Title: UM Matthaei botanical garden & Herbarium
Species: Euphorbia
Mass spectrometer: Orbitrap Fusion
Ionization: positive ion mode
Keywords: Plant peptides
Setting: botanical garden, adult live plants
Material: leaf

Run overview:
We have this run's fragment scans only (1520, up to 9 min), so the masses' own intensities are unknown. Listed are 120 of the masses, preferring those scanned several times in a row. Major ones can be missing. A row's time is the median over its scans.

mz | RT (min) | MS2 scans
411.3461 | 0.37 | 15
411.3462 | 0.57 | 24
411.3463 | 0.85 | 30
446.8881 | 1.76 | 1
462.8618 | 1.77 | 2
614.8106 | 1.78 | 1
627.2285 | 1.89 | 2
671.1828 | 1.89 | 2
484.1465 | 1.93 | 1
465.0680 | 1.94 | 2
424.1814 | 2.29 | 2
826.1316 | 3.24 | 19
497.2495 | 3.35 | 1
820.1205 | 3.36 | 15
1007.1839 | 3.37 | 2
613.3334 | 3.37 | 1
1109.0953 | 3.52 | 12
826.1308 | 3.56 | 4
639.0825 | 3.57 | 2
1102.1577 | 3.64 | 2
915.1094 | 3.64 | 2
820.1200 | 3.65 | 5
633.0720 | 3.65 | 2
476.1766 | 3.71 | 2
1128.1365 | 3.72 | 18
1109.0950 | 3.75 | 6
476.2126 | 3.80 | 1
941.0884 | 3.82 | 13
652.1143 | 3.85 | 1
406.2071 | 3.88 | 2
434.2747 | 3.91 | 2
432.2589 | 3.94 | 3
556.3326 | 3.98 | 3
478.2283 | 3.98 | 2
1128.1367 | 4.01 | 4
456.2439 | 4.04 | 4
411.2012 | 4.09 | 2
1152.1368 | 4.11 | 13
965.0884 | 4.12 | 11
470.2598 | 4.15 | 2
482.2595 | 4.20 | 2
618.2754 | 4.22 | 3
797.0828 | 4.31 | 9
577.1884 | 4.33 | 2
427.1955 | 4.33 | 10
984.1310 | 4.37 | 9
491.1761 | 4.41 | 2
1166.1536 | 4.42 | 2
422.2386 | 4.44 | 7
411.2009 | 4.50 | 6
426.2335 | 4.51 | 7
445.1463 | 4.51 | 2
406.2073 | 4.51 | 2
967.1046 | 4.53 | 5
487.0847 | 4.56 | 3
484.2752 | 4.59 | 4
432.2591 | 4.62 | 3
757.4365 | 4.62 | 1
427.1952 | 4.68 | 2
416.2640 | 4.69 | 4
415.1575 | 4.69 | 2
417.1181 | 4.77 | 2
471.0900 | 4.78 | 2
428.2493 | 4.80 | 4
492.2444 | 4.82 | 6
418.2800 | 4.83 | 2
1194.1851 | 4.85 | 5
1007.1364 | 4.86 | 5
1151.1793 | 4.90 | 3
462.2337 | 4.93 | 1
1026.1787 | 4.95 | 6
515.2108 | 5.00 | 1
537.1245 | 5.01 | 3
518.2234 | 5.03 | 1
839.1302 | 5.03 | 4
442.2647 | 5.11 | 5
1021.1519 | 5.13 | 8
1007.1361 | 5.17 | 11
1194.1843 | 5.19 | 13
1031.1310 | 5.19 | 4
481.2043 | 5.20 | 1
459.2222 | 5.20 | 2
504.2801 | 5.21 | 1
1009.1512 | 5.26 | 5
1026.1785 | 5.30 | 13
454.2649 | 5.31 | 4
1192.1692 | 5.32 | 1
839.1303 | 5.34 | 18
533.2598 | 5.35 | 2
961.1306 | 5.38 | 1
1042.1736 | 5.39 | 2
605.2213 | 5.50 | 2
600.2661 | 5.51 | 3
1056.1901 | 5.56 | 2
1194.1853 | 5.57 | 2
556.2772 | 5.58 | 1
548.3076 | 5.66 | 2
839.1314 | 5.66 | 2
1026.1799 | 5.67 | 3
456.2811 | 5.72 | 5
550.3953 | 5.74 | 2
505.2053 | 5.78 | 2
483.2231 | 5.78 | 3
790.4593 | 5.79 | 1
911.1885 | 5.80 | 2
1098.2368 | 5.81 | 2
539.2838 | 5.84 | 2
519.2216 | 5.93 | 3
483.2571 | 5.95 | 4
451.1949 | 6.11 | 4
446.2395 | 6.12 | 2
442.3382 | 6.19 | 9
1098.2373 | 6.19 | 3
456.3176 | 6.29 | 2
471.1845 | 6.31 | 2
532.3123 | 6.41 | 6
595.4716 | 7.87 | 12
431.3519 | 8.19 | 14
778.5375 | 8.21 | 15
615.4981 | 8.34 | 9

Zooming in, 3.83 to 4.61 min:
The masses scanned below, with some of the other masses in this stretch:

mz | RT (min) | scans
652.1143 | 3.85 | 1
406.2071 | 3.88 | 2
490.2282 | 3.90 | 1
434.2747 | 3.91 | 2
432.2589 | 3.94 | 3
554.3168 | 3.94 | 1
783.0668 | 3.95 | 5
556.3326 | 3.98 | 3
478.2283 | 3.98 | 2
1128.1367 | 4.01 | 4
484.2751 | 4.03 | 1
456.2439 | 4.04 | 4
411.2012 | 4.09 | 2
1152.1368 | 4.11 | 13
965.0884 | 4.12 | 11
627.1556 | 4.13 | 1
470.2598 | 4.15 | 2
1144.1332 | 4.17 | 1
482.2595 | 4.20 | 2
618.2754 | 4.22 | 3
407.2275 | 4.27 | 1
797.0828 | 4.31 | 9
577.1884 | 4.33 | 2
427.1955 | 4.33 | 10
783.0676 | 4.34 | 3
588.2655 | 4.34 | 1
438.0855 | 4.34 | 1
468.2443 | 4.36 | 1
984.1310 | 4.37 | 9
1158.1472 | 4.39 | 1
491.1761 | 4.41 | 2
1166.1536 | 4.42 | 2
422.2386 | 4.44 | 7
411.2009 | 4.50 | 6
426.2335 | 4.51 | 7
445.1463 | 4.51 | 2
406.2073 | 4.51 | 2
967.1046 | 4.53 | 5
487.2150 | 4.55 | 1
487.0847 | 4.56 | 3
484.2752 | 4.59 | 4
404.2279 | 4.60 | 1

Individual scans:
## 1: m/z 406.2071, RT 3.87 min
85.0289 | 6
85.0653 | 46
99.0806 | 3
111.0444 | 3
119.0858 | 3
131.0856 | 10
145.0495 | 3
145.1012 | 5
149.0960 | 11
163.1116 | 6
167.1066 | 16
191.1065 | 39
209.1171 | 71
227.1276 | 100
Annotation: 12:4+3O fatty acyl hexoside, C18H28O9, [M+NH4]+, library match (level 2). SMILES O=C(O)CC1CCC(=O)C1CC=CCCOC1OC(CO)C(O)C(O)C1O Regioisomers cannot be ruled out by MS2.
Peak assignments:
- 85.0289 = C4H5O2+
- 85.0653 = C5H9O+
- 99.0806 = C6H11O+
- 111.0444 = C6H7O2+
- 131.0856 = C10H11+
- 145.0495 = C6H9O4+
- 145.1012 = C11H13+
- 149.0960 = C10H13O+
- 163.1116 = C11H15O+
- 167.1066 = C10H15O2+
- 191.1065 = C12H15O2+
- 209.1171 = C12H17O3+
- 227.1276 = C12H19O4+

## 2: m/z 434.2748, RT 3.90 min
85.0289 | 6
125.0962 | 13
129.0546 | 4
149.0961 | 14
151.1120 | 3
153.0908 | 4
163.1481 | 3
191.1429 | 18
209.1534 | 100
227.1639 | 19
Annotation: Ion C21H40NO8+, likely [M+NH4]+ of C21H36O8; structure open. (p = 0.82).
Peak assignments:
- 85.0289 = C4H5O2+
- 125.0962 = C8H13O+
- 129.0546 = C6H9O3+
- 149.0961 = C10H13O+
- 191.1429 = C13H19O+
- 209.1534 = C13H21O2+
- 227.1639 = C13H23O3+

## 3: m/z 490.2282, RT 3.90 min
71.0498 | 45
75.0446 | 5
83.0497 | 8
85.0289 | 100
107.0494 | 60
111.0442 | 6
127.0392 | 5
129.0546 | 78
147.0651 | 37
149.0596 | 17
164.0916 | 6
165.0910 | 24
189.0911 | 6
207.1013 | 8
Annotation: Tentatively Eugenol rutinoside, C=CCc1ccc(OC2OC(COC3OC(C)C(O)C(O)C3O)C(O)C(O)C2O)c(OC)c1 or a related isomer (C22H32O11, [M+NH4]+). (p = 0.52).
Peak assignments:
- 71.0498 = C4H7O+
- 75.0446 = C3H7O2+
- 83.0497 = C5H7O+
- 85.0289 = C4H5O2+
- 107.0494 = C7H7O+
- 111.0442 = C6H7O2+
- 127.0392 = C6H7O3+
- 129.0546 = C6H9O3+
- 147.0651 = C6H11O4+
- 149.0596 = C9H9O2+
- 164.0916 = C6H14NO4+
- 165.0910 = C10H13O2+
- 189.0911 = C12H13O2+
- 207.1013 = C12H15O3+
Structure candidates for C22H32O11 [M+NH4]+, most likely first:
- 35% Eugenol rutinoside, C=CCc1ccc(OC2OC(COC3OC(C)C(O)C(O)C3O)C(O)C(O)C2O)c(OC)c1
- 65% none of these

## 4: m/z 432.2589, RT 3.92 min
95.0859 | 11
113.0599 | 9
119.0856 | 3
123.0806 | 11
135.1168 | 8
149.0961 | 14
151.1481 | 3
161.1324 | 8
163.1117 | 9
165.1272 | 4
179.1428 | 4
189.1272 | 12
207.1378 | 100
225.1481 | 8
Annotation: Ion C21H38NO8+, likely [M+NH4]+ of C21H34O8; structure open. (p = 0.95).
Peak assignments:
- 95.0859 = C7H11+
- 113.0599 = C6H9O2+
- 123.0806 = C8H11O+
- 135.1168 = C10H15+
- 149.0961 = C10H13O+
- 161.1324 = C12H17+
- 163.1117 = C11H15O+
- 189.1272 = C13H17O+
- 207.1378 = C13H19O2+
- 225.1481 = C13H21O3+

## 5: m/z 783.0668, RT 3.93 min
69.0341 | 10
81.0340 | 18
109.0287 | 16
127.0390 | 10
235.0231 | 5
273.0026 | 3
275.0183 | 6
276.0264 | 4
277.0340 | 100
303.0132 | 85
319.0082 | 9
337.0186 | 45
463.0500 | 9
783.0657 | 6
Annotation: Ion formula C34H23O22+; adduct and structure open. (p = 0.99).
Peak assignments:
- 69.0341 = C4H5O+
- 81.0340 = C5H5O+
- 109.0287 = C6H5O2+
- 127.0390 = C6H7O3+
- 235.0231 = C11H7O6+
- 275.0183 = C13H7O7+
- 277.0340 = C13H9O7+
- 337.0186 = C14H9O10+
- 463.0500 = C20H15O13+
- 783.0657 = C34H23O22+ (precursor)

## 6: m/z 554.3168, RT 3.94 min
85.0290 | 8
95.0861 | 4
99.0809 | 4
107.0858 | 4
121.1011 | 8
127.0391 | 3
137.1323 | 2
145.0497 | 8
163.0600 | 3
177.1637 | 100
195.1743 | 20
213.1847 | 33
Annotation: Ion C25H48NO12+, likely [M+NH4]+ of C25H44O12; structure open. (p = 0.99).
Peak assignments:
- 85.0290 = C4H5O2+
- 99.0809 = C6H11O+
- 121.1011 = C9H13+
- 145.0497 = C6H9O4+
- 177.1637 = C13H21+
- 195.1743 = C13H23O+
- 213.1847 = C13H25O2+

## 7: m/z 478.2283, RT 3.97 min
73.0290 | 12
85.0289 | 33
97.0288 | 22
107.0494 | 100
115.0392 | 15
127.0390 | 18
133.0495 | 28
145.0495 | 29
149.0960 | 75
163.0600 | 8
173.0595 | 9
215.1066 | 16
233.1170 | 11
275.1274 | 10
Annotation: Ion C21H36NO11+, likely [M+NH4]+ of C21H32O11; structure open. (p = 0.98). Class: Fatty Acyls.
Peak assignments:
- 73.0290 = C3H5O2+
- 85.0289 = C4H5O2+
- 97.0288 = C5H5O2+
- 107.0494 = C7H7O+
- 115.0392 = C5H7O3+
- 127.0390 = C6H7O3+
- 133.0495 = C5H9O4+
- 145.0495 = C6H9O4+
- 149.0960 = C10H13O+
- 163.0600 = C6H11O5+
- 173.0595 = C11H9O2+
- 215.1066 = C14H15O2+
- 233.1170 = C14H17O3+
Structure candidates for C21H32O11 [M+NH4]+, most likely first:
- 20% CC(CCc1ccc(O)cc1)OC1OC(COC2OC(CO)C(O)C2O)C(O)C(O)C1O
- 8% CC(CCc1ccc(O)cc1)OC1OC(COC2OCC(O)(CO)C2O)C(O)C(O)C1O
- 7% CC(CCc1ccc(O)cc1)OC1OC(COC2OCC(O)C(O)C2O)C(O)C(O)C1O
- 65% none of these

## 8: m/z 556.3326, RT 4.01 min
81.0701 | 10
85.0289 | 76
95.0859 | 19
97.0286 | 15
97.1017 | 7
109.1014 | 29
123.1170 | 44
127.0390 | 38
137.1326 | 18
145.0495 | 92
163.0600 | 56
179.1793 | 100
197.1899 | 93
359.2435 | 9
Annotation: Tentatively CC(CCC1C(C)CC(OC2OC(CO)C(O)C(O)C2O)CC1(C)C)OC1OC(CO)C(O)C(O)C1O or a related isomer (C25H46O12, [M+NH4]+). (p = 0.51).
Peak assignments:
- 81.0701 = C6H9+
- 85.0289 = C4H5O2+
- 95.0859 = C7H11+
- 97.0286 = C5H5O2+
- 97.1017 = C7H13+
- 109.1014 = C8H13+
- 123.1170 = C9H15+
- 127.0390 = C6H7O3+
- 137.1326 = C10H17+
- 145.0495 = C6H9O4+
- 163.0600 = C6H11O5+
- 179.1793 = C13H23+
- 197.1899 = C13H25O+
- 359.2435 = C19H35O6+

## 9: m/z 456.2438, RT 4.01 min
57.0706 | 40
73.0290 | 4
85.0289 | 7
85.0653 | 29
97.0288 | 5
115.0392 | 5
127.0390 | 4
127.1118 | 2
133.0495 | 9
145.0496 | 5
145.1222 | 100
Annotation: Ion C19H38NO11+, likely [M+NH4]+ of C19H34O11; structure open. (p = 0.99).
Peak assignments:
- 57.0706 = C4H9+
- 85.0289 = C4H5O2+
- 85.0653 = C5H9O+
- 97.0288 = C5H5O2+
- 115.0392 = C5H7O3+
- 133.0495 = C5H9O4+
- 145.0496 = C6H9O4+
- 145.1222 = C8H17O2+

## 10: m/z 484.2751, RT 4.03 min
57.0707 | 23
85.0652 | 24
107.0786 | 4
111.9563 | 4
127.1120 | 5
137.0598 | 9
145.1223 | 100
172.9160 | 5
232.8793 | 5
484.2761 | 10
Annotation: Ion C21H42NO11+, likely [M+NH4]+ of C21H38O11; structure open. A better scan would help confirm this. (p = 0.81).
Peak assignments:
- 57.0707 = C4H9+
- 85.0652 = C5H9O+
- 127.1120 = C8H15O+
- 137.0598 = C8H9O2+
- 145.1223 = C8H17O2+
- 484.2761 = C21H42NO11+ (precursor)

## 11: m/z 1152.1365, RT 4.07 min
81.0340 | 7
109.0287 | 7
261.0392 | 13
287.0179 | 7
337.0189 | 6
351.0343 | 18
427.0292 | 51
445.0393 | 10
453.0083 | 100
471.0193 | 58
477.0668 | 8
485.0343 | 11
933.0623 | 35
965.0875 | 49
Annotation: Fragments with one fitting formula: 109.0287 C6H5O2+, 81.0340 C5H5O+.

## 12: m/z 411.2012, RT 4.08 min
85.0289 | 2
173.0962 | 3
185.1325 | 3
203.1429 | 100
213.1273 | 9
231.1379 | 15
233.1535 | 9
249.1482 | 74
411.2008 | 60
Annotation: Ion C21H31O8+, likely [M+H]+ of C21H30O8; structure open. (p = 0.70).
Peak assignments:
- 203.1429 = C14H19O+
- 213.1273 = C15H17O+
- 231.1379 = C15H19O2+
- 233.1535 = C15H21O2+
- 249.1482 = C15H21O3+
- 411.2008 = C21H31O8+ (precursor)

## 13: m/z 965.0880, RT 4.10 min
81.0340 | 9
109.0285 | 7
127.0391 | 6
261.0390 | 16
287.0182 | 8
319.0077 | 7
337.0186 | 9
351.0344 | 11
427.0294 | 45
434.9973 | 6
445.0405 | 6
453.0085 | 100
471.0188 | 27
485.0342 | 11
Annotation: Tentative composition C42H29O27+. (p = 0.81).
Peak assignments:
- 81.0340 = C5H5O+
- 109.0285 = C6H5O2+
- 127.0391 = C6H7O3+
- 261.0390 = C13H9O6+
- 337.0186 = C14H9O10+
- 351.0344 = C15H11O10+
- 427.0294 = C20H11O11+
- 445.0405 = C20H13O12+
- 471.0188 = C21H11O13+
- 485.0342 = C22H13O13+

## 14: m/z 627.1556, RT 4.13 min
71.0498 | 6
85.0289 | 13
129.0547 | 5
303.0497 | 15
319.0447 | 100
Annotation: Ion formula C27H31O17+; adduct and structure open. (p = 1.00).
Peak assignments:
- 71.0498 = C4H7O+
- 85.0289 = C4H5O2+
- 129.0547 = C6H9O3+
- 303.0497 = C15H11O7+
- 319.0447 = C15H11O8+

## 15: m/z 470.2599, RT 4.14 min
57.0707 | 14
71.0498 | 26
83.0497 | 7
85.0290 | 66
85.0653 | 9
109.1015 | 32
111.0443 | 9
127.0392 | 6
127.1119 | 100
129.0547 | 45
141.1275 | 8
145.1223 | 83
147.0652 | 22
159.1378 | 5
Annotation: Ion C20H40NO11+, likely [M+NH4]+ of C20H36O11; structure open. (p = 0.98).
Peak assignments:
- 57.0707 = C4H9+
- 71.0498 = C4H7O+
- 83.0497 = C5H7O+
- 85.0290 = C4H5O2+
- 85.0653 = C5H9O+
- 109.1015 = C8H13+
- 111.0443 = C6H7O2+
- 127.0392 = C6H7O3+
- 127.1119 = C8H15O+
- 129.0547 = C6H9O3+
- 141.1275 = C9H17O+
- 145.1223 = C8H17O2+
- 147.0652 = C6H11O4+
- 159.1378 = C9H19O2+

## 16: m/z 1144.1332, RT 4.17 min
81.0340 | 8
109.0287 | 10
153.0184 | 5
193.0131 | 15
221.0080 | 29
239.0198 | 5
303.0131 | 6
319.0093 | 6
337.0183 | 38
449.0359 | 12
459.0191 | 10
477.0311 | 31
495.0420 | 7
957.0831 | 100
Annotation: Fragments with one fitting formula: 109.0287 C6H5O2+, 81.0340 C5H5O+.

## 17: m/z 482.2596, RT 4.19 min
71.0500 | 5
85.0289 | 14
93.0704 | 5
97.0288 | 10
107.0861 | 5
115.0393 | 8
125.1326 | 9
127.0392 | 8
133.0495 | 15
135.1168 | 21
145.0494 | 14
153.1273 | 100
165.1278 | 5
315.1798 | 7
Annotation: Ion C21H40NO11+, likely [M+NH4]+ of C21H36O11; structure open. (p = 0.98).
Peak assignments:
- 71.0500 = C4H7O+
- 85.0289 = C4H5O2+
- 93.0704 = C7H9+
- 97.0288 = C5H5O2+
- 107.0861 = C8H11+
- 115.0393 = C5H7O3+
- 125.1326 = C9H17+
- 127.0392 = C6H7O3+
- 133.0495 = C5H9O4+
- 135.1168 = C10H15+
- 145.0494 = C6H9O4+
- 153.1273 = C10H17O+
- 165.1278 = C11H17O+
- 315.1798 = C16H27O6+

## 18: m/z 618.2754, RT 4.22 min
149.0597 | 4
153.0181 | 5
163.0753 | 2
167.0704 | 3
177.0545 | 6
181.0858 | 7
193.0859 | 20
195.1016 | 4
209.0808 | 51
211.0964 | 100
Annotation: Ion C28H44NO14+, likely [M+NH4]+ of C28H40O14; structure open. (p = 1.00).
Peak assignments:
- 153.0181 = C7H5O4+
- 177.0545 = C10H9O3+
- 181.0858 = C10H13O3+
- 193.0859 = C11H13O3+
- 209.0808 = C11H13O4+
- 211.0964 = C11H15O4+
Structure candidates for C28H40O14 [M+NH4]+, most likely first:
- 6% COc1cc(C(OC2OC(CO)C(O)C(O)C2O)C(CO)Oc2c(OC)cc(CCCO)cc2OC)cc(OC)c1O (in silico)
- 4% COc1cc(CCCO)cc(OC)c1OC(CO)C(O)c1cc(OC)c(OC2OC(CO)C(O)C(O)C2O)c(OC)c1 (in silico)
- 3% COc1cc(C(O)C(COC2OC(CO)C(O)C(O)C2O)Oc2c(OC)cc(CCCO)cc2OC)cc(OC)c1O (in silico)
- 87% none of these

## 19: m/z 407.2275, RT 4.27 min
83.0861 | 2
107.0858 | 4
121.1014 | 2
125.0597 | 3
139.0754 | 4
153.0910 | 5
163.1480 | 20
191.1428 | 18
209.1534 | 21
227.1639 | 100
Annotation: Ion formula C19H35O9+; adduct and structure open. (p = 0.99).
Peak assignments:
- 153.0910 = C9H13O2+
- 163.1480 = C12H19+
- 191.1428 = C13H19O+
- 209.1534 = C13H21O2+
- 227.1639 = C13H23O3+

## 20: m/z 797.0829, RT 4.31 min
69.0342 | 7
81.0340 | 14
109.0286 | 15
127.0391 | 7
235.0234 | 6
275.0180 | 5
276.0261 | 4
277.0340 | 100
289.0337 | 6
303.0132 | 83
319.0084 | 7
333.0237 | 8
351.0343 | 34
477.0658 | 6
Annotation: Ion formula C35H25O22+; adduct and structure open. (p = 0.96).
Peak assignments:
- 69.0342 = C4H5O+
- 81.0340 = C5H5O+
- 109.0286 = C6H5O2+
- 127.0391 = C6H7O3+
- 235.0234 = C11H7O6+
- 275.0180 = C13H7O7+
- 277.0340 = C13H9O7+
- 289.0337 = C14H9O7+
- 333.0237 = C15H9O9+
- 351.0343 = C15H11O10+
- 477.0658 = C21H17O13+

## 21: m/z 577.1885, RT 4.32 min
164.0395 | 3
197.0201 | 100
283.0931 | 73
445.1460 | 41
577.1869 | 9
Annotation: Tentative composition C26H34NaO13+. A better scan would help confirm this. (p = 0.88).
Peak assignments:
- 197.0201 = C10H6NaO3+
- 283.0931 = C15H16NaO4+
- 445.1460 = C21H26NaO9+
- 577.1869 = C26H34NaO13+ (precursor)

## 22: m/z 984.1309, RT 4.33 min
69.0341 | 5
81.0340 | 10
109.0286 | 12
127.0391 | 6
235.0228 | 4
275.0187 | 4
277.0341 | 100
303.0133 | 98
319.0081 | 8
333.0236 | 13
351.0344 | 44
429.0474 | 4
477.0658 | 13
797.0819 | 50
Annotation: Ion formula C42H34NO27+; adduct and structure open. (p = 0.98).
Peak assignments:
- 69.0341 = C4H5O+
- 81.0340 = C5H5O+
- 109.0286 = C6H5O2+
- 127.0391 = C6H7O3+
- 277.0341 = C13H9O7+
- 333.0236 = C15H9O9+
- 351.0344 = C15H11O10+
- 477.0658 = C21H17O13+
- 797.0819 = C35H25O22+
Structure candidates for C42H30O27 [M+NH4]+, most likely first:
- 8% COC(=O)C(=O)CC1C(=O)OC2C3COC(=O)c4cc(O)c(O)c(O)c4-c4c(cc(O)c(O)c4O)C(=O)OC2C(OC(=O)c2cc(O)c(O)c4c2C1C(=O)O4)C(OC(=O)c1cc(O)c(O)c(O)c1)O3
- 4% COC(=O)C1(O)C(=O)C2=C3C(=O)OC(C2O)C(C2OC(=O)c4cc(O)c(O)c(O)c4-c4c(cc(O)c(O)c4O)C(=O)OCC2OC(=O)c2cc(O)c(O)c(O)c2)OC(=O)c2cc(O)c(O)c(O)c2C31
- 88% none of these

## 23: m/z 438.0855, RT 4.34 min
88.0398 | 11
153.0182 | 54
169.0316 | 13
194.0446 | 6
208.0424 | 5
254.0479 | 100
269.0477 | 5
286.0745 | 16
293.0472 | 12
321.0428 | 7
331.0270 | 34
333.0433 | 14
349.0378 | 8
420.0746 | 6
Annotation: Ion formula C19H20NO9S+; adduct and structure open. (p = 0.97).
Peak assignments:
- 88.0398 = C3H6NO2+
- 153.0182 = C7H5O4+
- 169.0316 = C8H9O2S+
- 194.0446 = C9H8NO4+
- 208.0424 = C10H10NO2S+
- 254.0479 = C11H12NO4S+
- 269.0477 = C12H13O5S+
- 286.0745 = C12H16NO5S+
- 293.0472 = C14H13O5S+
- 321.0428 = C15H13O6S+
- 331.0270 = C16H11O6S+
- 333.0433 = C16H13O6S+
- 349.0378 = C16H13O7S+ (loss of C3H7NO2)
- 420.0746 = C19H18NO8S+ (loss of H2O)

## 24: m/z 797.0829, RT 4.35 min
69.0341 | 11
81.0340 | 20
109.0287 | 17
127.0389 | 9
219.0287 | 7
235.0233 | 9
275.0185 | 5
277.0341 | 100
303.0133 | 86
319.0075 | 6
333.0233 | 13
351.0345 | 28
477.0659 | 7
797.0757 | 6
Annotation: Ion formula C35H25O22+; adduct and structure open. (p = 0.96). Class: Tannins.
Peak assignments:
- 69.0341 = C4H5O+
- 81.0340 = C5H5O+
- 109.0287 = C6H5O2+
- 127.0389 = C6H7O3+
- 219.0287 = C11H7O5+
- 235.0233 = C11H7O6+
- 275.0185 = C13H7O7+
- 277.0341 = C13H9O7+
- 333.0233 = C15H9O9+
- 351.0345 = C15H11O10+
- 477.0659 = C21H17O13+
- 797.0757 = C35H25O22+ (precursor)

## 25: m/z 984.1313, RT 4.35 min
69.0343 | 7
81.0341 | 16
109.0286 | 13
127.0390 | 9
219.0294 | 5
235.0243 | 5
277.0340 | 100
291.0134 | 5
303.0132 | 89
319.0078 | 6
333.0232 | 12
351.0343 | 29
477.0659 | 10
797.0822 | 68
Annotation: Ion formula C42H34NO27+; adduct and structure open. (p = 0.98).
Peak assignments:
- 69.0343 = C4H5O+
- 81.0341 = C5H5O+
- 109.0286 = C6H5O2+
- 127.0390 = C6H7O3+
- 219.0294 = C11H7O5+
- 235.0243 = C11H7O6+
- 277.0340 = C13H9O7+
- 291.0134 = C13H7O8+
- 333.0232 = C15H9O9+
- 351.0343 = C15H11O10+
- 477.0659 = C21H17O13+
- 797.0822 = C35H25O22+
Structure candidates for C42H30O27 [M+NH4]+, most likely first:
- 8% COC(=O)C(=O)CC1C(=O)OC2C3COC(=O)c4cc(O)c(O)c(O)c4-c4c(cc(O)c(O)c4O)C(=O)OC2C(OC(=O)c2cc(O)c(O)c4c2C1C(=O)O4)C(OC(=O)c1cc(O)c(O)c(O)c1)O3
- 4% COC(=O)C1(O)C(=O)C2=C3C(=O)OC(C2O)C(C2OC(=O)c4cc(O)c(O)c(O)c4-c4c(cc(O)c(O)c4O)C(=O)OCC2OC(=O)c2cc(O)c(O)c(O)c2)OC(=O)c2cc(O)c(O)c(O)c2C31
- 88% none of these

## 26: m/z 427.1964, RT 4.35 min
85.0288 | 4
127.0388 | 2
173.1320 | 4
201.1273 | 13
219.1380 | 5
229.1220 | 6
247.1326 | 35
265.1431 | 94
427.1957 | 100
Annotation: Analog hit: 3-[3-Hydroxy-4-[3,4,5-trihydroxy-6-(hydroxymethyl)oxan-2-yl]oxyphenyl]prop-2-enoic acid | O=C(O)C=Cc1ccc(OC2OC(CO)C(O)C(O)C2O)c(O)c1 | [M+H]+ | delta +84.0939 | +C6H12. Likely C21H30O9, observed as [M+H]+. Treat the relationship as a lead only.
Peak assignments:
- 85.0288 = C4H5O2+
- 127.0388 = C6H7O3+
- 173.1320 = C13H17+
- 229.1220 = C15H17O2+
- 247.1326 = C15H19O3+
- 265.1431 = C15H21O4+
- 427.1957 = C21H31O9+ (precursor)

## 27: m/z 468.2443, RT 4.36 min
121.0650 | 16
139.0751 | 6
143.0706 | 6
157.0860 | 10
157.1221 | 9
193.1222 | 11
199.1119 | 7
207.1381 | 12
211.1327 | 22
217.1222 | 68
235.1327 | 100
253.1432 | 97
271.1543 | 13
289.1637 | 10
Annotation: Ion C20H38NO11+, likely [M+NH4]+ of C20H34O11; structure open. (p = 0.98).
Peak assignments:
- 121.0650 = C8H9O+
- 139.0751 = C8H11O2+
- 143.0706 = C7H11O3+
- 157.0860 = C8H13O3+
- 157.1221 = C9H17O2+
- 193.1222 = C12H17O2+
- 199.1119 = C14H15O+
- 207.1381 = C13H19O2+
- 211.1327 = C12H19O3+
- 217.1222 = C14H17O2+
- 235.1327 = C14H19O3+
- 253.1432 = C14H21O4+
- 271.1543 = C14H23O5+
- 289.1637 = C14H25O6+

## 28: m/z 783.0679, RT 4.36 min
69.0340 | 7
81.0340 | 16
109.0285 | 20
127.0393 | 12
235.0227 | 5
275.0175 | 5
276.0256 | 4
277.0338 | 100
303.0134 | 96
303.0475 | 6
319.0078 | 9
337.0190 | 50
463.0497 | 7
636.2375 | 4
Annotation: Ion C34H23O22+, likely [M+H]+ of C34H22O22; structure open. (p = 0.72). Class: Tannins.
Peak assignments:
- 69.0340 = C4H5O+
- 81.0340 = C5H5O+
- 109.0285 = C6H5O2+
- 127.0393 = C6H7O3+
- 235.0227 = C11H7O6+
- 275.0175 = C13H7O7+
- 277.0338 = C13H9O7+
- 337.0190 = C14H9O10+
- 463.0497 = C20H15O13+

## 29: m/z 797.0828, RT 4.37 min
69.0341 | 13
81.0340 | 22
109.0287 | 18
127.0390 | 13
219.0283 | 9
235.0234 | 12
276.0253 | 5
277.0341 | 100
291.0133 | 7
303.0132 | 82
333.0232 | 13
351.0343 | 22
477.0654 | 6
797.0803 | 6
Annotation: Ion formula C35H25O22+; adduct and structure open. (p = 0.96).
Peak assignments:
- 69.0341 = C4H5O+
- 81.0340 = C5H5O+
- 109.0287 = C6H5O2+
- 127.0390 = C6H7O3+
- 219.0283 = C11H7O5+
- 235.0234 = C11H7O6+
- 277.0341 = C13H9O7+
- 291.0133 = C13H7O8+
- 333.0232 = C15H9O9+
- 351.0343 = C15H11O10+
- 477.0654 = C21H17O13+
- 797.0803 = C35H25O22+ (precursor)

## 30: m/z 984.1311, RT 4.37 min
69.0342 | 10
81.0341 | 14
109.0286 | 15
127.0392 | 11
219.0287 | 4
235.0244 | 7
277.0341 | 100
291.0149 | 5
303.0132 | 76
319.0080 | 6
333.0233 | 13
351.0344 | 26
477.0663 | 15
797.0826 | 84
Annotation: Ion formula C42H34NO27+; adduct and structure open. (p = 0.98).
Peak assignments:
- 69.0342 = C4H5O+
- 81.0341 = C5H5O+
- 109.0286 = C6H5O2+
- 127.0392 = C6H7O3+
- 219.0287 = C11H7O5+
- 235.0244 = C11H7O6+
- 277.0341 = C13H9O7+
- 291.0149 = C13H7O8+
- 333.0233 = C15H9O9+
- 351.0344 = C15H11O10+
- 477.0663 = C21H17O13+
- 797.0826 = C35H25O22+
Structure candidates for C42H30O27 [M+NH4]+, most likely first:
- 8% COC(=O)C(=O)CC1C(=O)OC2C3COC(=O)c4cc(O)c(O)c(O)c4-c4c(cc(O)c(O)c4O)C(=O)OC2C(OC(=O)c2cc(O)c(O)c4c2C1C(=O)O4)C(OC(=O)c1cc(O)c(O)c(O)c1)O3
- 4% COC(=O)C1(O)C(=O)C2=C3C(=O)OC(C2O)C(C2OC(=O)c4cc(O)c(O)c(O)c4-c4c(cc(O)c(O)c4O)C(=O)OCC2OC(=O)c2cc(O)c(O)c(O)c2)OC(=O)c2cc(O)c(O)c(O)c2C31
- 88% none of these

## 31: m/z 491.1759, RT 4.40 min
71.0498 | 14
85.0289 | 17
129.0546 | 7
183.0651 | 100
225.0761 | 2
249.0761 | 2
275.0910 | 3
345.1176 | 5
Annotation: Ion formula C21H31O13+; adduct and structure open. (p = 1.00).
Peak assignments:
- 71.0498 = C4H7O+
- 85.0289 = C4H5O2+
- 129.0546 = C6H9O3+
- 183.0651 = C9H11O4+
- 345.1176 = C15H21O9+

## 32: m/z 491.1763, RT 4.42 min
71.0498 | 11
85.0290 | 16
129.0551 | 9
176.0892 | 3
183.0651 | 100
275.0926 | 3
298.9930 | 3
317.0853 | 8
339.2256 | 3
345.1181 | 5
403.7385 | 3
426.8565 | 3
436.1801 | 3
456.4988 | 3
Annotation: Ion C21H31O13+, likely [M+H]+ of C21H30O13; structure open. (p = 0.96). Class: Organooxygen compounds.
Peak assignments:
- 71.0498 = C4H7O+
- 85.0290 = C4H5O2+
- 129.0551 = C6H9O3+
- 183.0651 = C9H11O4+
- 317.0853 = C13H17O9+
- 345.1181 = C15H21O9+
Structure candidates for C21H30O13 [M+H]+, most likely first:
- 6% COc1cc(O)c(C(C)=O)c(OC2OC(COC3OC(C)C(O)C(O)C3O)C(O)C(O)C2O)c1
- 5% COc1cc(OC2OC(COC3OC(C)C(O)C(O)C3O)C(O)C(O)C2O)cc(O)c1C(C)=O
- 89% none of these

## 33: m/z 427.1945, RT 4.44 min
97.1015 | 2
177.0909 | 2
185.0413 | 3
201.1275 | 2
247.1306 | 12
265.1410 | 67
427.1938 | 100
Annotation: Ion C19H32NaO9+, likely [M+Na]+ of C19H32O9; structure open. A better scan would help confirm this. (p = 0.92).
Peak assignments:
- 247.1306 = C13H20NaO3+
- 265.1410 = C13H22NaO4+
- 427.1938 = C19H32NaO9+ (precursor)

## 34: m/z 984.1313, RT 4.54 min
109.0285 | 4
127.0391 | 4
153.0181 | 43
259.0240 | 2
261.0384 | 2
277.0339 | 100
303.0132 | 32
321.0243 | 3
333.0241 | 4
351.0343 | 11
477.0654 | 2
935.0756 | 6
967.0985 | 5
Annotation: Ion C42H34NO27+, likely [M+NH4]+ of C42H30O27; structure open. (p = 0.86).
Peak assignments:
- 109.0285 = C6H5O2+
- 127.0391 = C6H7O3+
- 153.0181 = C7H5O4+
- 277.0339 = C13H9O7+
- 351.0343 = C15H11O10+
- 935.0756 = C41H27O26+
Structure candidates for C42H30O27 [M+NH4]+, most likely first:
- 7% COC(=O)C1(O)C(=O)C2=C3C(=O)OC(C2O)C(C2OC(=O)c4cc(O)c(O)c(O)c4-c4c(cc(O)c(O)c4O)C(=O)OCC2OC(=O)c2cc(O)c(O)c(O)c2)OC(=O)c2cc(O)c(O)c(O)c2C31
- 6% COC(=O)C(=O)CC1C(=O)OC2C3COC(=O)c4cc(O)c(O)c(O)c4-c4c(cc(O)c(O)c4O)C(=O)OC2C(OC(=O)c2cc(O)c(O)c4c2C1C(=O)O4)C(OC(=O)c1cc(O)c(O)c(O)c1)O3
- 87% none of these

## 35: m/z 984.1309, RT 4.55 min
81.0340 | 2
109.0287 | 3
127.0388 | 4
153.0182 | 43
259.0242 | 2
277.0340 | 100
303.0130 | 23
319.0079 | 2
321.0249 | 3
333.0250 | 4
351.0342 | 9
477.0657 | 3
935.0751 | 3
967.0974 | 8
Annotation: Ion C42H34NO27+, likely [M+NH4]+ of C42H30O27; structure open. (p = 0.86).
Peak assignments:
- 153.0182 = C7H5O4+
- 277.0340 = C13H9O7+
- 333.0250 = C15H9O9+
- 351.0342 = C15H11O10+
Structure candidates for C42H30O27 [M+NH4]+, most likely first:
- 7% COC(=O)C1(O)C(=O)C2=C3C(=O)OC(C2O)C(C2OC(=O)c4cc(O)c(O)c(O)c4-c4c(cc(O)c(O)c4O)C(=O)OCC2OC(=O)c2cc(O)c(O)c(O)c2)OC(=O)c2cc(O)c(O)c(O)c2C31
- 6% COC(=O)C(=O)CC1C(=O)OC2C3COC(=O)c4cc(O)c(O)c(O)c4-c4c(cc(O)c(O)c4O)C(=O)OC2C(OC(=O)c2cc(O)c(O)c4c2C1C(=O)O4)C(OC(=O)c1cc(O)c(O)c(O)c1)O3
- 87% none of these

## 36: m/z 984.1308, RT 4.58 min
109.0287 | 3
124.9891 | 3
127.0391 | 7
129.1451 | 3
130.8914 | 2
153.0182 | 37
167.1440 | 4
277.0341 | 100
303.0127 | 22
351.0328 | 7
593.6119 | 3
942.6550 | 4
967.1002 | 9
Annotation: Ion C42H34NO27+, likely [M+NH4]+ of C42H30O27; structure open. (p = 0.85).
Peak assignments:
- 127.0391 = C6H7O3+
- 153.0182 = C7H5O4+
- 277.0341 = C13H9O7+
- 967.1002 = C42H31O27+ (loss of NH3)
Structure candidates for C42H30O27 [M+NH4]+, most likely first:
- 7% COC(=O)C1(O)C(=O)C2=C3C(=O)OC(C2O)C(C2OC(=O)c4cc(O)c(O)c(O)c4-c4c(cc(O)c(O)c4O)C(=O)OCC2OC(=O)c2cc(O)c(O)c(O)c2)OC(=O)c2cc(O)c(O)c(O)c2C31
- 6% COC(=O)C(=O)CC1C(=O)OC2C3COC(=O)c4cc(O)c(O)c(O)c4-c4c(cc(O)c(O)c4O)C(=O)OC2C(OC(=O)c2cc(O)c(O)c4c2C1C(=O)O4)C(OC(=O)c1cc(O)c(O)c(O)c1)O3
- 87% none of these

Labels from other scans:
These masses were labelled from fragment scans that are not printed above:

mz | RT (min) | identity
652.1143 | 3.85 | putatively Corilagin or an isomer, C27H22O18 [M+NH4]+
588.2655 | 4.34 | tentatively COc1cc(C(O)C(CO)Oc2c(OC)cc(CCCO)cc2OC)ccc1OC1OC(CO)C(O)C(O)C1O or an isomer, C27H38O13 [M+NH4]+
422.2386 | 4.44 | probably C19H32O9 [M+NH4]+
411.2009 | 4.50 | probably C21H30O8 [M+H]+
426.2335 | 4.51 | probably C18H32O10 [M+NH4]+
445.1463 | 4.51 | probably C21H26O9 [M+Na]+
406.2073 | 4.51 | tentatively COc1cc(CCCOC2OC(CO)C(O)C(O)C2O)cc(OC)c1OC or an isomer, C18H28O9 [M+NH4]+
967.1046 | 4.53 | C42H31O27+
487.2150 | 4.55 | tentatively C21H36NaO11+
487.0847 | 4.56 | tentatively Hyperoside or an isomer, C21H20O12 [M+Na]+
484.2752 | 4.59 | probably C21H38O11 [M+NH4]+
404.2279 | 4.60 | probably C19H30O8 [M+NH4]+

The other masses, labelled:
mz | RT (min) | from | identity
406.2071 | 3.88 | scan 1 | putatively 12:4+3O fatty acyl hexoside or an isomer, C18H28O9 [M+NH4]+
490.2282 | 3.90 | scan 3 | tentatively Eugenol rutinoside or an isomer, C22H32O11 [M+NH4]+
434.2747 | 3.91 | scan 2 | probably C21H36O8 [M+NH4]+
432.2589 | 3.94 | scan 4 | probably C21H34O8 [M+NH4]+
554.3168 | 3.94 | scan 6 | probably C25H44O12 [M+NH4]+
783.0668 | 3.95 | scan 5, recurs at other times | C34H23O22+ (perhaps background, or a peak's tail)
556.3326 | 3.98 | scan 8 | tentatively CC(CCC1C(C)CC(OC2OC(CO)C(O)C(O)C2O)CC1(C)C)OC1OC(CO)C(O)C(O)C1O or an isomer, C25H46O12 [M+NH4]+
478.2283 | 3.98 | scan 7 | probably C21H32O11 [M+NH4]+
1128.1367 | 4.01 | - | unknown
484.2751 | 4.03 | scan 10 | probably C21H38O11 [M+NH4]+
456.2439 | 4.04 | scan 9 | probably C19H34O11 [M+NH4]+
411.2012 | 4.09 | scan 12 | probably C21H30O8 [M+H]+
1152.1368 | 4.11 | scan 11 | unknown
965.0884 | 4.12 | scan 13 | tentatively C42H29O27+
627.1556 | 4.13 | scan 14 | C27H31O17+
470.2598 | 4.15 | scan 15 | probably C20H36O11 [M+NH4]+
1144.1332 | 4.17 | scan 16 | unknown
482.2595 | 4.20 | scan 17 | probably C21H36O11 [M+NH4]+
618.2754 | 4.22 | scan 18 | probably C28H40O14 [M+NH4]+
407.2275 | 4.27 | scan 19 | C19H35O9+
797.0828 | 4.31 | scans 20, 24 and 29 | C35H25O22+
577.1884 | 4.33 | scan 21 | tentatively C26H34NaO13+
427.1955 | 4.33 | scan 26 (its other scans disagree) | probably C21H30O9 [M+H]+
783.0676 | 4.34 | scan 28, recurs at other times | probably C34H22O22 [M+H]+ (perhaps background, or a peak's tail)
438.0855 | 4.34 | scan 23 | C19H20NO9S+
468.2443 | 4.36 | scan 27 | probably C20H34O11 [M+NH4]+
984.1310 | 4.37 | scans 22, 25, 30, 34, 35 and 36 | probably C42H30O27 [M+NH4]+
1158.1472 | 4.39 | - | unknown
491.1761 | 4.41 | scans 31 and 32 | probably C21H30O13 [M+H]+
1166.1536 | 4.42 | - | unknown